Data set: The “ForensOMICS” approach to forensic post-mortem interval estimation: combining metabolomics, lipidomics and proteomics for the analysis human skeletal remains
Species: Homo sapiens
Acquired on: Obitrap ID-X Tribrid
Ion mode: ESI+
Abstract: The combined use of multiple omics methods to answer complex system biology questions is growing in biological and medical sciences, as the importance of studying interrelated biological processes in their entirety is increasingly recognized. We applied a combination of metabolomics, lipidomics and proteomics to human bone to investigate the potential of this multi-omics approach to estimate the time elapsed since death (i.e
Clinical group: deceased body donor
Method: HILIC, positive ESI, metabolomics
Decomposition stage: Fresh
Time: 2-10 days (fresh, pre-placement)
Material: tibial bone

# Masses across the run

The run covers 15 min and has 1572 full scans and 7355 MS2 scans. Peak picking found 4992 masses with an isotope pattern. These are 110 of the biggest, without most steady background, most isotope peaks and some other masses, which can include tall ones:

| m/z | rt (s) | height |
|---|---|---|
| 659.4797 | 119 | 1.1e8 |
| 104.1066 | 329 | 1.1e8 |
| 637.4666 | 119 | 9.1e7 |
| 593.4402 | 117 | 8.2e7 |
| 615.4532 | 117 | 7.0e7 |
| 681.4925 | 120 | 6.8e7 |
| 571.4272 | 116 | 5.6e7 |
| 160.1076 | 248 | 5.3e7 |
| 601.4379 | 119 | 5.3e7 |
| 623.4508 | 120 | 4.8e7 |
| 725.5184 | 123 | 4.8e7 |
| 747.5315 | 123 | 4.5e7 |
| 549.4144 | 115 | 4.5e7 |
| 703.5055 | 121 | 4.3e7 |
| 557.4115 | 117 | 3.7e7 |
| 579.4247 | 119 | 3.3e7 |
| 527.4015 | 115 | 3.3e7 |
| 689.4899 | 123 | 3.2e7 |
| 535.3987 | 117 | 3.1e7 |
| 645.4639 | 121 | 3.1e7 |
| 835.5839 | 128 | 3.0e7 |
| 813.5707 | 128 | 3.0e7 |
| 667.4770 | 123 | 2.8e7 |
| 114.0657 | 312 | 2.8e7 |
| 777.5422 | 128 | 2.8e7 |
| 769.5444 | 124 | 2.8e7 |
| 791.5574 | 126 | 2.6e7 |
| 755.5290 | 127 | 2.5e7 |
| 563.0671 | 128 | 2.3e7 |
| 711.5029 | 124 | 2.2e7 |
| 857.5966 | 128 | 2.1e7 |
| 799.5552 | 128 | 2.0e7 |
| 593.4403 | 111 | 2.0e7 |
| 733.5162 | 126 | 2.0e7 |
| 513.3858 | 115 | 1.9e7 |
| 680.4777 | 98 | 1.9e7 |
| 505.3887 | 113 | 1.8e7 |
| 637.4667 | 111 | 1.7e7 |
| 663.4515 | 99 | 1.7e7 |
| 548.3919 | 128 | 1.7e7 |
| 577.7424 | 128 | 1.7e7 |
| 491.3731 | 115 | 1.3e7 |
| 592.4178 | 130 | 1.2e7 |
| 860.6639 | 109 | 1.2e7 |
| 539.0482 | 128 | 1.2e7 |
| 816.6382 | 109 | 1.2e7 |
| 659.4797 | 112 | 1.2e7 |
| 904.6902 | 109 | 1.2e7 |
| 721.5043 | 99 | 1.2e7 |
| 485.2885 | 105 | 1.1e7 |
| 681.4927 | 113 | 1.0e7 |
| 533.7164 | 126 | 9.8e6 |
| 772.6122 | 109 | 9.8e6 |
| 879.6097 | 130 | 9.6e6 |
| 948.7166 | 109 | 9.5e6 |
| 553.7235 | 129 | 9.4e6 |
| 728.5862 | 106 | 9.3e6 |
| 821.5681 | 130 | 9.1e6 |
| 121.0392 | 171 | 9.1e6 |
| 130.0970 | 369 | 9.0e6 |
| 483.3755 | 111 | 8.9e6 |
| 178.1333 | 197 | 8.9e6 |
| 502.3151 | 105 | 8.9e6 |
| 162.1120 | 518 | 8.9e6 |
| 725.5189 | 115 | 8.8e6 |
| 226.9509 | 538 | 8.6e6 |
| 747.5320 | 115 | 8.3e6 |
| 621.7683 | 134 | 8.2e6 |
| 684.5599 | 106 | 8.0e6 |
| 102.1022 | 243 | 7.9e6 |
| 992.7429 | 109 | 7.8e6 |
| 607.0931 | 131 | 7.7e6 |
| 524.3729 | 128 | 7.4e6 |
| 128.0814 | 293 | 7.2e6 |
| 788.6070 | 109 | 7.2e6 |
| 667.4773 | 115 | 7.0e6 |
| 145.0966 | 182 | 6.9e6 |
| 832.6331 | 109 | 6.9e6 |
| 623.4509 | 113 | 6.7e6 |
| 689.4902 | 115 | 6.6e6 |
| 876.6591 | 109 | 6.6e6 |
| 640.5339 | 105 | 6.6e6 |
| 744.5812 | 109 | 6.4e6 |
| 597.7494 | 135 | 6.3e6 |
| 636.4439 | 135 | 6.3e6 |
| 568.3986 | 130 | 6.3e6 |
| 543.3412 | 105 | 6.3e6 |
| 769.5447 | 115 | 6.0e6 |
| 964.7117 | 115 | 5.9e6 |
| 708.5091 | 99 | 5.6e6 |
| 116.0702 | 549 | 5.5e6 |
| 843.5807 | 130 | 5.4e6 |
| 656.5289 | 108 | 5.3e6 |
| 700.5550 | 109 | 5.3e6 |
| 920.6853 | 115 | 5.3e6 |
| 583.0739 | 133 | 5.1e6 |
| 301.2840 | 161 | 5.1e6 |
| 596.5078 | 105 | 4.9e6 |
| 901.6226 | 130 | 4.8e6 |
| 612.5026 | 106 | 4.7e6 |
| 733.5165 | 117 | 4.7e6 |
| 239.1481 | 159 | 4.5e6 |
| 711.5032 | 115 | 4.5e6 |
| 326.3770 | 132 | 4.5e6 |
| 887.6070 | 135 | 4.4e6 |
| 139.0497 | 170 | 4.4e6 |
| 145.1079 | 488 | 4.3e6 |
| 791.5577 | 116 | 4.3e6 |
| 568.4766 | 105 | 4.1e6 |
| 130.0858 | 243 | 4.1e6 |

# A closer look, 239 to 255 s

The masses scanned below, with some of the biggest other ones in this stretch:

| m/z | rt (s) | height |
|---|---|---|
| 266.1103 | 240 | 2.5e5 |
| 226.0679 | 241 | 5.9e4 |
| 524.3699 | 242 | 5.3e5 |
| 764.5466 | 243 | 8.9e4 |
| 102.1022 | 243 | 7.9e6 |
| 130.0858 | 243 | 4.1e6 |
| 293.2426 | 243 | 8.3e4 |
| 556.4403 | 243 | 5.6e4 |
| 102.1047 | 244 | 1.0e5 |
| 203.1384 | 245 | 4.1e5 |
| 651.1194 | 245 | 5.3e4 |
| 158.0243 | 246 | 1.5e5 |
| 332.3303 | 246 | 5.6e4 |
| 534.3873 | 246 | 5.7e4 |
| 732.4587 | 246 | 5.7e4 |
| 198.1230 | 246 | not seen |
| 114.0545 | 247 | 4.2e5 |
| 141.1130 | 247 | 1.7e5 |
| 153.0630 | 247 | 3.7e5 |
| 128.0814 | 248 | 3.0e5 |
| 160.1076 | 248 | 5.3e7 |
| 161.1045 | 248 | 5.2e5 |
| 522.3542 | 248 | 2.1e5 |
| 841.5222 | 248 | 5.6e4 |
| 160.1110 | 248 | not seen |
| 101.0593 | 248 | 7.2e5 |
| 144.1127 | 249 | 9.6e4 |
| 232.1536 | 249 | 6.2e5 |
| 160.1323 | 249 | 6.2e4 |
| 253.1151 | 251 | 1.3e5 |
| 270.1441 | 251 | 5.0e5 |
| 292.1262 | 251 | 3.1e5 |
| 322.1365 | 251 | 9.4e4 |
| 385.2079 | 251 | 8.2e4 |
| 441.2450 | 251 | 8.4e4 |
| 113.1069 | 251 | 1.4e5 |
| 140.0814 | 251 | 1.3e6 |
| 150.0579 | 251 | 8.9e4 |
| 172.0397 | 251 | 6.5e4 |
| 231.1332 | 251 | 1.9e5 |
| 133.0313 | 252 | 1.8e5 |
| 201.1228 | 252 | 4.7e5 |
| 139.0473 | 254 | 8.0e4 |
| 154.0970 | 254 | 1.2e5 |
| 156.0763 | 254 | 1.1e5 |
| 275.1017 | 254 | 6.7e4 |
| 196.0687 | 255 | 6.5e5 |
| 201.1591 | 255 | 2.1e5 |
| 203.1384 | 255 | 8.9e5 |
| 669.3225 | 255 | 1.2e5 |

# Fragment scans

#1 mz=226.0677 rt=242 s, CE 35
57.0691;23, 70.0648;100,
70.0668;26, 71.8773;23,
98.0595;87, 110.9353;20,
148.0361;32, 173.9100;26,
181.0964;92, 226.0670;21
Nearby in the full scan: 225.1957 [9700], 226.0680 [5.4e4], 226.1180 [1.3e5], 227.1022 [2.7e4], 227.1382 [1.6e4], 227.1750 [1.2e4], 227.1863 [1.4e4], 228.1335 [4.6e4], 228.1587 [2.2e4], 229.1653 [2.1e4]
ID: Unknown. The spectrum may be mixed.

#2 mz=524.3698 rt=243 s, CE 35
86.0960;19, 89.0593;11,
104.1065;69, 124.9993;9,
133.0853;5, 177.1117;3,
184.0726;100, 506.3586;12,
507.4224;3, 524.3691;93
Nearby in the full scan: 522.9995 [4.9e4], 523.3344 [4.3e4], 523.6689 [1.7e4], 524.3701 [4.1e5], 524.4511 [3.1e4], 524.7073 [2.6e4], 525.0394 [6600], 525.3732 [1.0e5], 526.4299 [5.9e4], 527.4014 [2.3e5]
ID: Level 3: LPC 18:0 | C26H54NO7P | [M+H]+.
Annotated peaks: 524.3691 C26H55NO7P+ (precursor); 506.3586 C26H53NO6P+; 184.0726 C5H15NO4P+; 124.9993 C2H6O4P+; 104.1065 C5H14NO+; 86.0960 C5H12N+

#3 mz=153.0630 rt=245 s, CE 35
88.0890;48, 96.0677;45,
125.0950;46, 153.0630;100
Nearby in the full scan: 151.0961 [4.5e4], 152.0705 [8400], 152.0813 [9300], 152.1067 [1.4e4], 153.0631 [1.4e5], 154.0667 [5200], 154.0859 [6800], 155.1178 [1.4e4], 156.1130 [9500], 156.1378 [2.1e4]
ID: The ion is C5H10N2NaO2+. This ion alone may not settle the call.

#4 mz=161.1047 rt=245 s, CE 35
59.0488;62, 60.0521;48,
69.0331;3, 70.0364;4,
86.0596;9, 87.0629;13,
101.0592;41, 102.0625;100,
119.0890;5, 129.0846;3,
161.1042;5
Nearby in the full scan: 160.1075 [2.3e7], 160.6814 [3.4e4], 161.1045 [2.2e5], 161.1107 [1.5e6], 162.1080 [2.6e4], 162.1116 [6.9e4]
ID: No annotation. The spectrum may be mixed.

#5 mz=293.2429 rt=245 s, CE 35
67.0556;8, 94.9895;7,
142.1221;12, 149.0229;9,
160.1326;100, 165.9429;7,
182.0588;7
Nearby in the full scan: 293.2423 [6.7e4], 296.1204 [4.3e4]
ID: Tentatively Edetol, CC(O)CN(CCN(CC(C)O)CC(C)O)CC(C)O (C14H32N2O4, [M+H]+). (p = 0.69).
Annotated peaks: 160.1326 C8H18NO2+; 142.1221 C8H16NO+
Chance of each structure for C14H32N2O4 [M+H]+: Edetol, CC(O)CN(CCN(CC(C)O)CC(C)O)CC(C)O, p=69%; OCCCN(CCCO)CCN(CCCO)CCCO, p=4%; other, p=27%

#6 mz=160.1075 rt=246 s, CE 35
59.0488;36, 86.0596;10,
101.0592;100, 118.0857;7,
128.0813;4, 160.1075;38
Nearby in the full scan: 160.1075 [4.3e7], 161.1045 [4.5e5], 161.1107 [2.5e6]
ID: Ion C6H14N3O2+, likely [M+H]+ of C6H13N3O2; structure open. (p = 1.00). Class: Carboxylic acids and derivatives.
Annotated peaks: 160.1075 C6H14N3O2+ (precursor); 128.0813 C5H10N3O+; 118.0857 C5H12NO2+; 101.0592 C5H9O2+; 86.0596 C4H8NO+; 59.0488 C3H7O+
Chance of each structure for C6H13N3O2 [M+H]+: Guanidinobutyric acid methyl ester, COC(=O)CCCNC(=N)N, p=49%; other, p=51%

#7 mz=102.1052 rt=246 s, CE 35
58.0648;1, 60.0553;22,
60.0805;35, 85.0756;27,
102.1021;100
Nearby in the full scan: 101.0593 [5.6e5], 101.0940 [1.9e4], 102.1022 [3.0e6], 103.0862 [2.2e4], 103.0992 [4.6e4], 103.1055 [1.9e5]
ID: No annotation.

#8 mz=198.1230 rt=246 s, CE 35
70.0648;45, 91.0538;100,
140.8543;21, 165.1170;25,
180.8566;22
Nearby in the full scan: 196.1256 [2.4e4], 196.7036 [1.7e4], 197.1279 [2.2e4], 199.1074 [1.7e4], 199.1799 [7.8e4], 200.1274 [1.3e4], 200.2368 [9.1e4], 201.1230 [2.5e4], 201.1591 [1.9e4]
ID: The ion is C9H16N3O2+. (p = 0.94).
Annotated peaks: 91.0538 C7H7+; 70.0648 C4H8N+

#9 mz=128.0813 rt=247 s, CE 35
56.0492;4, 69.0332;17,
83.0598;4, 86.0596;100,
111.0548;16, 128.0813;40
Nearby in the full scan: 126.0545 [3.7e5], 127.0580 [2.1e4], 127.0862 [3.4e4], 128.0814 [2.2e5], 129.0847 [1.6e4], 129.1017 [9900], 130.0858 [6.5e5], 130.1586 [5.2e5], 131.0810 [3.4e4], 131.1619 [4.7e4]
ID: The ion is C5H10N3O+. (p = 1.00).
Annotated peaks: 128.0813 C5H10N3O+ (precursor); 111.0548 C5H7N2O+; 86.0596 C4H8NO+; 83.0598 C4H7N2+; 69.0332 C4H5O+; 56.0492 C3H6N+
Chance of each structure: 4-guanidinobutanoic acid, NC(N)=NCCCC(=O)O as [M+H-H2O]+, p=7%; NC1=NCCCC(=O)N1 as [M+H]+ (in silico), p=4%; other, p=89%

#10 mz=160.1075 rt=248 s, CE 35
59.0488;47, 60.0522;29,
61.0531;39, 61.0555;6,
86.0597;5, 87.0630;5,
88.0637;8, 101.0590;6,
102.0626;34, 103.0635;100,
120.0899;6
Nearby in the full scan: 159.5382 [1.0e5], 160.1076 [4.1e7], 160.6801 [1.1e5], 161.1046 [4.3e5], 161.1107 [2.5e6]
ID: Ion C6H14N3O2+, likely [M+H]+ of C6H13N3O2; structure open.

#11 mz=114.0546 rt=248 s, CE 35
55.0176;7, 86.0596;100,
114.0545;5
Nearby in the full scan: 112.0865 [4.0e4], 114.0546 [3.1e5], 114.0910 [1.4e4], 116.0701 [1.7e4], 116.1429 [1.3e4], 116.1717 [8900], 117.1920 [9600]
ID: The ion is C5H8NO2+. (p = 0.99).
Annotated peaks: 114.0545 C5H8NO2+ (precursor); 86.0596 C4H8NO+; 55.0176 C3H3O+

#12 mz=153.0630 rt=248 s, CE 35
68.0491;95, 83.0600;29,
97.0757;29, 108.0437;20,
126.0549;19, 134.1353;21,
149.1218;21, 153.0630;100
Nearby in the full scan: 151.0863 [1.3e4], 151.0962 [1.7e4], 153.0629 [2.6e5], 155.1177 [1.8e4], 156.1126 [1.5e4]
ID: The ion is C5H10N2NaO2+. This ion alone may not settle the call. (p = 0.98).
Annotated peaks: 153.0630 C5H10N2NaO2+ (precursor); 83.0600 C4H7N2+; 68.0491 C4H6N+

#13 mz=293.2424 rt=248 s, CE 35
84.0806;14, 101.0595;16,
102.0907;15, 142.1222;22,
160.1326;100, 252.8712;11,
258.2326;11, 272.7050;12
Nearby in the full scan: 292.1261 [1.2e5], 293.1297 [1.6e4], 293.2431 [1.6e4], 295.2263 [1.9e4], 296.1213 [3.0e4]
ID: Likely Edetol, CC(O)CN(CCN(CC(C)O)CC(C)O)CC(C)O (C14H32N2O4, [M+H]+). (p = 0.90).
Annotated peaks: 160.1326 C8H18NO2+; 142.1222 C8H16NO+; 102.0907 C5H12NO+; 101.0595 C5H9O2+; 84.0806 C5H10N+
Chance of each structure for C14H32N2O4 [M+H]+: Edetol, CC(O)CN(CCN(CC(C)O)CC(C)O)CC(C)O, p=90%; other, p=10%

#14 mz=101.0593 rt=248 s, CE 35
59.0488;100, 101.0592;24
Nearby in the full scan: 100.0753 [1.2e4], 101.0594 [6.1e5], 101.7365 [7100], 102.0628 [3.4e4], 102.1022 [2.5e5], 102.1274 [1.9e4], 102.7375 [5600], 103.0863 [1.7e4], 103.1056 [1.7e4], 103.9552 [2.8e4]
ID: Elutes with scan 6, which has this ion among its fragments, so it may be a piece formed before the scan. Without that clue: The ion is C5H9O2+. May be an in-source fragment. (p = 0.98).
Annotated peaks: 101.0592 C5H9O2+ (precursor); 59.0488 C3H7O+

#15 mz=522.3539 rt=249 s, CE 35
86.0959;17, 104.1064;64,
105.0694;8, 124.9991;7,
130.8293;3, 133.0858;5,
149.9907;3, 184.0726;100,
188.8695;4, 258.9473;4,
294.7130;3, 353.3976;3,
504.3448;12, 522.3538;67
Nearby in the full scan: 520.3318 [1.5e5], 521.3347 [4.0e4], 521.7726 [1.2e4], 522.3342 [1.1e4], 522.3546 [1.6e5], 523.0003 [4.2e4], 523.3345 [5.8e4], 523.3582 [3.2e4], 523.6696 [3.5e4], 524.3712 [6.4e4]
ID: LPC 18:1, C26H52NO7P, [M+H]+; lysophosphatidylcholine by its class-specific fragments.
Annotated peaks: 522.3538 C26H53NO7P+ (precursor); 184.0726 C5H15NO4P+; 124.9991 C2H6O4P+; 105.0694 C8H9+; 104.1064 C5H14NO+; 86.0959 C5H12N+

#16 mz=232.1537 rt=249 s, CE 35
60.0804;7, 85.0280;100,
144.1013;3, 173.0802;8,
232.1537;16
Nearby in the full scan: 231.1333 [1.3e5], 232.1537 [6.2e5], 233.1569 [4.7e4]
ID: acylcarnitine; CAR 4:0; C11H21NO4; [M+H]+.
Annotated peaks: 232.1537 C11H22NO4+ (precursor); 173.0802 C8H13O4+; 85.0280 C4H5O2+; 60.0804 C3H10N+

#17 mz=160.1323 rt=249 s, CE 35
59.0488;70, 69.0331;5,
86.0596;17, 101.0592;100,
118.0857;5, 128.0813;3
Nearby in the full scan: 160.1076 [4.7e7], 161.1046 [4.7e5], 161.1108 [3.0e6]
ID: The ion is C8H18NO2+. May be an in-source fragment. (p = 1.00).
Annotated peaks: 118.0857 C5H12NO2+; 101.0592 C5H9O2+; 86.0596 C4H8NO+; 69.0331 C4H5O+; 59.0488 C3H7O+

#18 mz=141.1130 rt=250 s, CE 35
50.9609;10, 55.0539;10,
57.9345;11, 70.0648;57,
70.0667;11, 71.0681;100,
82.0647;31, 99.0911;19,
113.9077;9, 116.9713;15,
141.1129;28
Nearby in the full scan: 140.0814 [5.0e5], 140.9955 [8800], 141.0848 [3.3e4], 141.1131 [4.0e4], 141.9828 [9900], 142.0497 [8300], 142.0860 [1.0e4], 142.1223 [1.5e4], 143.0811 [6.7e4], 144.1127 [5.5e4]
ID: The ion is C6H13N4+. A better scan would help confirm this. The spectrum may be mixed.

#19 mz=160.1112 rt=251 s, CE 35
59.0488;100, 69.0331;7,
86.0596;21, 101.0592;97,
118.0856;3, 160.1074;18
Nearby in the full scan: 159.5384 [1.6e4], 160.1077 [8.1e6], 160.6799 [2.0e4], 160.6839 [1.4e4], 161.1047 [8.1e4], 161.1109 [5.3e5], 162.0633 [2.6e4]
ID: Not annotated.

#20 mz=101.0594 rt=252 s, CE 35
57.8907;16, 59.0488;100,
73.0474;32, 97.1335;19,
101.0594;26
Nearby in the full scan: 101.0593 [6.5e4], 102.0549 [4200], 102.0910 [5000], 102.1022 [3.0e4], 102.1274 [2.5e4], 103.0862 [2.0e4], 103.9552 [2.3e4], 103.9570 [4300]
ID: Elutes with scan 6, whose fragments include this mass, so it may be a piece formed before the scan. Going by this scan only: Ion C5H9O2+, likely [M+H]+ of C5H8O2; structure open. (p = 0.84).
Annotated peaks: 101.0594 C5H9O2+ (precursor); 59.0488 C3H7O+
Chance of each structure for C5H8O2 [M+H]+: CCC(=O)C(C)=O, p=21%; Allyl acetate, C=CCOC(C)=O, p=8%; other, p=71%

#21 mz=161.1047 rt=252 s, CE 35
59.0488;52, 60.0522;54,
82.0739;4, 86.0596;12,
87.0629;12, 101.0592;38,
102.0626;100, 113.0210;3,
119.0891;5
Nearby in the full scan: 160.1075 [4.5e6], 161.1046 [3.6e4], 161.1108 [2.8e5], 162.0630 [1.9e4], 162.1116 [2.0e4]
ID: No annotation. The spectrum may be mixed.

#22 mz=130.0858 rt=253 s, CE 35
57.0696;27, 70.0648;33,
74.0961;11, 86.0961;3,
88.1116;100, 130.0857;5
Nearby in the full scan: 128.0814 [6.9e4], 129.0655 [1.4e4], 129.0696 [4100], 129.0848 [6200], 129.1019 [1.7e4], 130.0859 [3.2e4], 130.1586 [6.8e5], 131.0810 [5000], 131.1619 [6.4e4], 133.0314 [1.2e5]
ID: Ion C6H12NO2+, likely [M+H]+ of C6H11NO2; structure open. The spectrum may be mixed.

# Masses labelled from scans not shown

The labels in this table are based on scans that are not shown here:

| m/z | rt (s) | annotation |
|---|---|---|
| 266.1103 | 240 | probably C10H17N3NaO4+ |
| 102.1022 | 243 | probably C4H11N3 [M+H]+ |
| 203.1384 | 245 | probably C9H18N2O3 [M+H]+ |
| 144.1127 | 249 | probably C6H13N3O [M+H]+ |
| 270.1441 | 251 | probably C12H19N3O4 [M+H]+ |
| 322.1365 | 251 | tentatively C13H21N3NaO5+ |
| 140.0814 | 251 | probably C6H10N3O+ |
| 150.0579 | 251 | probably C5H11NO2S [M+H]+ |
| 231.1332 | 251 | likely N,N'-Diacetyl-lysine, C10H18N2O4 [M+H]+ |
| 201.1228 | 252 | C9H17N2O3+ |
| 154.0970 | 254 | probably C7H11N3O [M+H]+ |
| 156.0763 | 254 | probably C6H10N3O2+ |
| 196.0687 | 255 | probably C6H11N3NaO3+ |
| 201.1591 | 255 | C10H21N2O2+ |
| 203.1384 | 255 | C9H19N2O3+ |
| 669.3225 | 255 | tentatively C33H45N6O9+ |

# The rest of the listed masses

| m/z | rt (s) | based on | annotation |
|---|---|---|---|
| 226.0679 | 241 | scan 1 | no label |
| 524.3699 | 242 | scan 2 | LPC 18:0, C26H54NO7P [M+H]+ |
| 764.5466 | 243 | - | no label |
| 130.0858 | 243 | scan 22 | probably C6H11NO2 [M+H]+ (the spectrum may be mixed) |
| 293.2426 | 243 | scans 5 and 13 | likely Edetol, C14H32N2O4 [M+H]+, usually a lab contaminant |
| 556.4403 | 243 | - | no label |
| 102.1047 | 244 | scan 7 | no label |
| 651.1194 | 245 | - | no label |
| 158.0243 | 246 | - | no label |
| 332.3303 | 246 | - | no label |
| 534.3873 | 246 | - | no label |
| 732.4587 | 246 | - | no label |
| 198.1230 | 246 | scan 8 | C9H16N3O2+ (not in the survey scan, so doubtful) |
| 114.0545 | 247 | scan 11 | C5H8NO2+ |
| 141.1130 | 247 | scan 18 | probably C6H13N4+ (the spectrum may be mixed) |
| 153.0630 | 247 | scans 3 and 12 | probably C5H10N2NaO2+ |
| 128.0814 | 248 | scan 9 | C5H10N3O+ |
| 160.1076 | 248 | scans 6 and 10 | probably C6H13N3O2 [M+H]+ |
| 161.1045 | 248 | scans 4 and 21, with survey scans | probably an isotope peak of 160.1076 |
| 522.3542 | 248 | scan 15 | LPC 18:1, C26H52NO7P [M+H]+ |
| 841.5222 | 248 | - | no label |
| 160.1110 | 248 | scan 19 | no label |
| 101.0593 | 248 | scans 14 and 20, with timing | C5H9O2+, probably an in-source fragment of the molecule that gives 160.1076 (C6H13N3O2) |
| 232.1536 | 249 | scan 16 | CAR 4:0, C11H21NO4 [M+H]+ |
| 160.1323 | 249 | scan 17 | C8H18NO2+ |
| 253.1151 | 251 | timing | probably [M+Na]+ of the molecule that gives 231.1332 (likely N,N'-Diacetyl-lysine) |
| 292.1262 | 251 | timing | probably [M+Na]+ of the molecule that gives 270.1441 (C12H19N3O4) |
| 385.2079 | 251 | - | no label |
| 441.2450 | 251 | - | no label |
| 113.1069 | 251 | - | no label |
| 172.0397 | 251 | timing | probably [M+Na]+ of the molecule that gives 150.0579 (C5H11NO2S) |
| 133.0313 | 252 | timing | probably [M+H-NH3]+ of the molecule that gives 150.0579 (C5H11NO2S) |
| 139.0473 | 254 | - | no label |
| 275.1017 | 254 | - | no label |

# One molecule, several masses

- At 248 s, 2 masses probably come from one molecule, C6H13N3O2: 160.1076 [M+H]+ and 101.0593 fragment.
- At 251 s, 2 masses probably come from one molecule, C12H19N3O4: 270.1441 [M+H]+ and 292.1262 [M+Na]+.
- At 251 s, 2 masses probably come from one molecule, likely N,N'-Diacetyl-lysine (C10H18N2O4): 231.1332 [M+H]+ and 253.1151 [M+Na]+.
- At 251 s, 3 masses probably come from one molecule, C5H11NO2S: 150.0579 [M+H]+, 172.0397 [M+Na]+ and 133.0313 [M+H-NH3]+.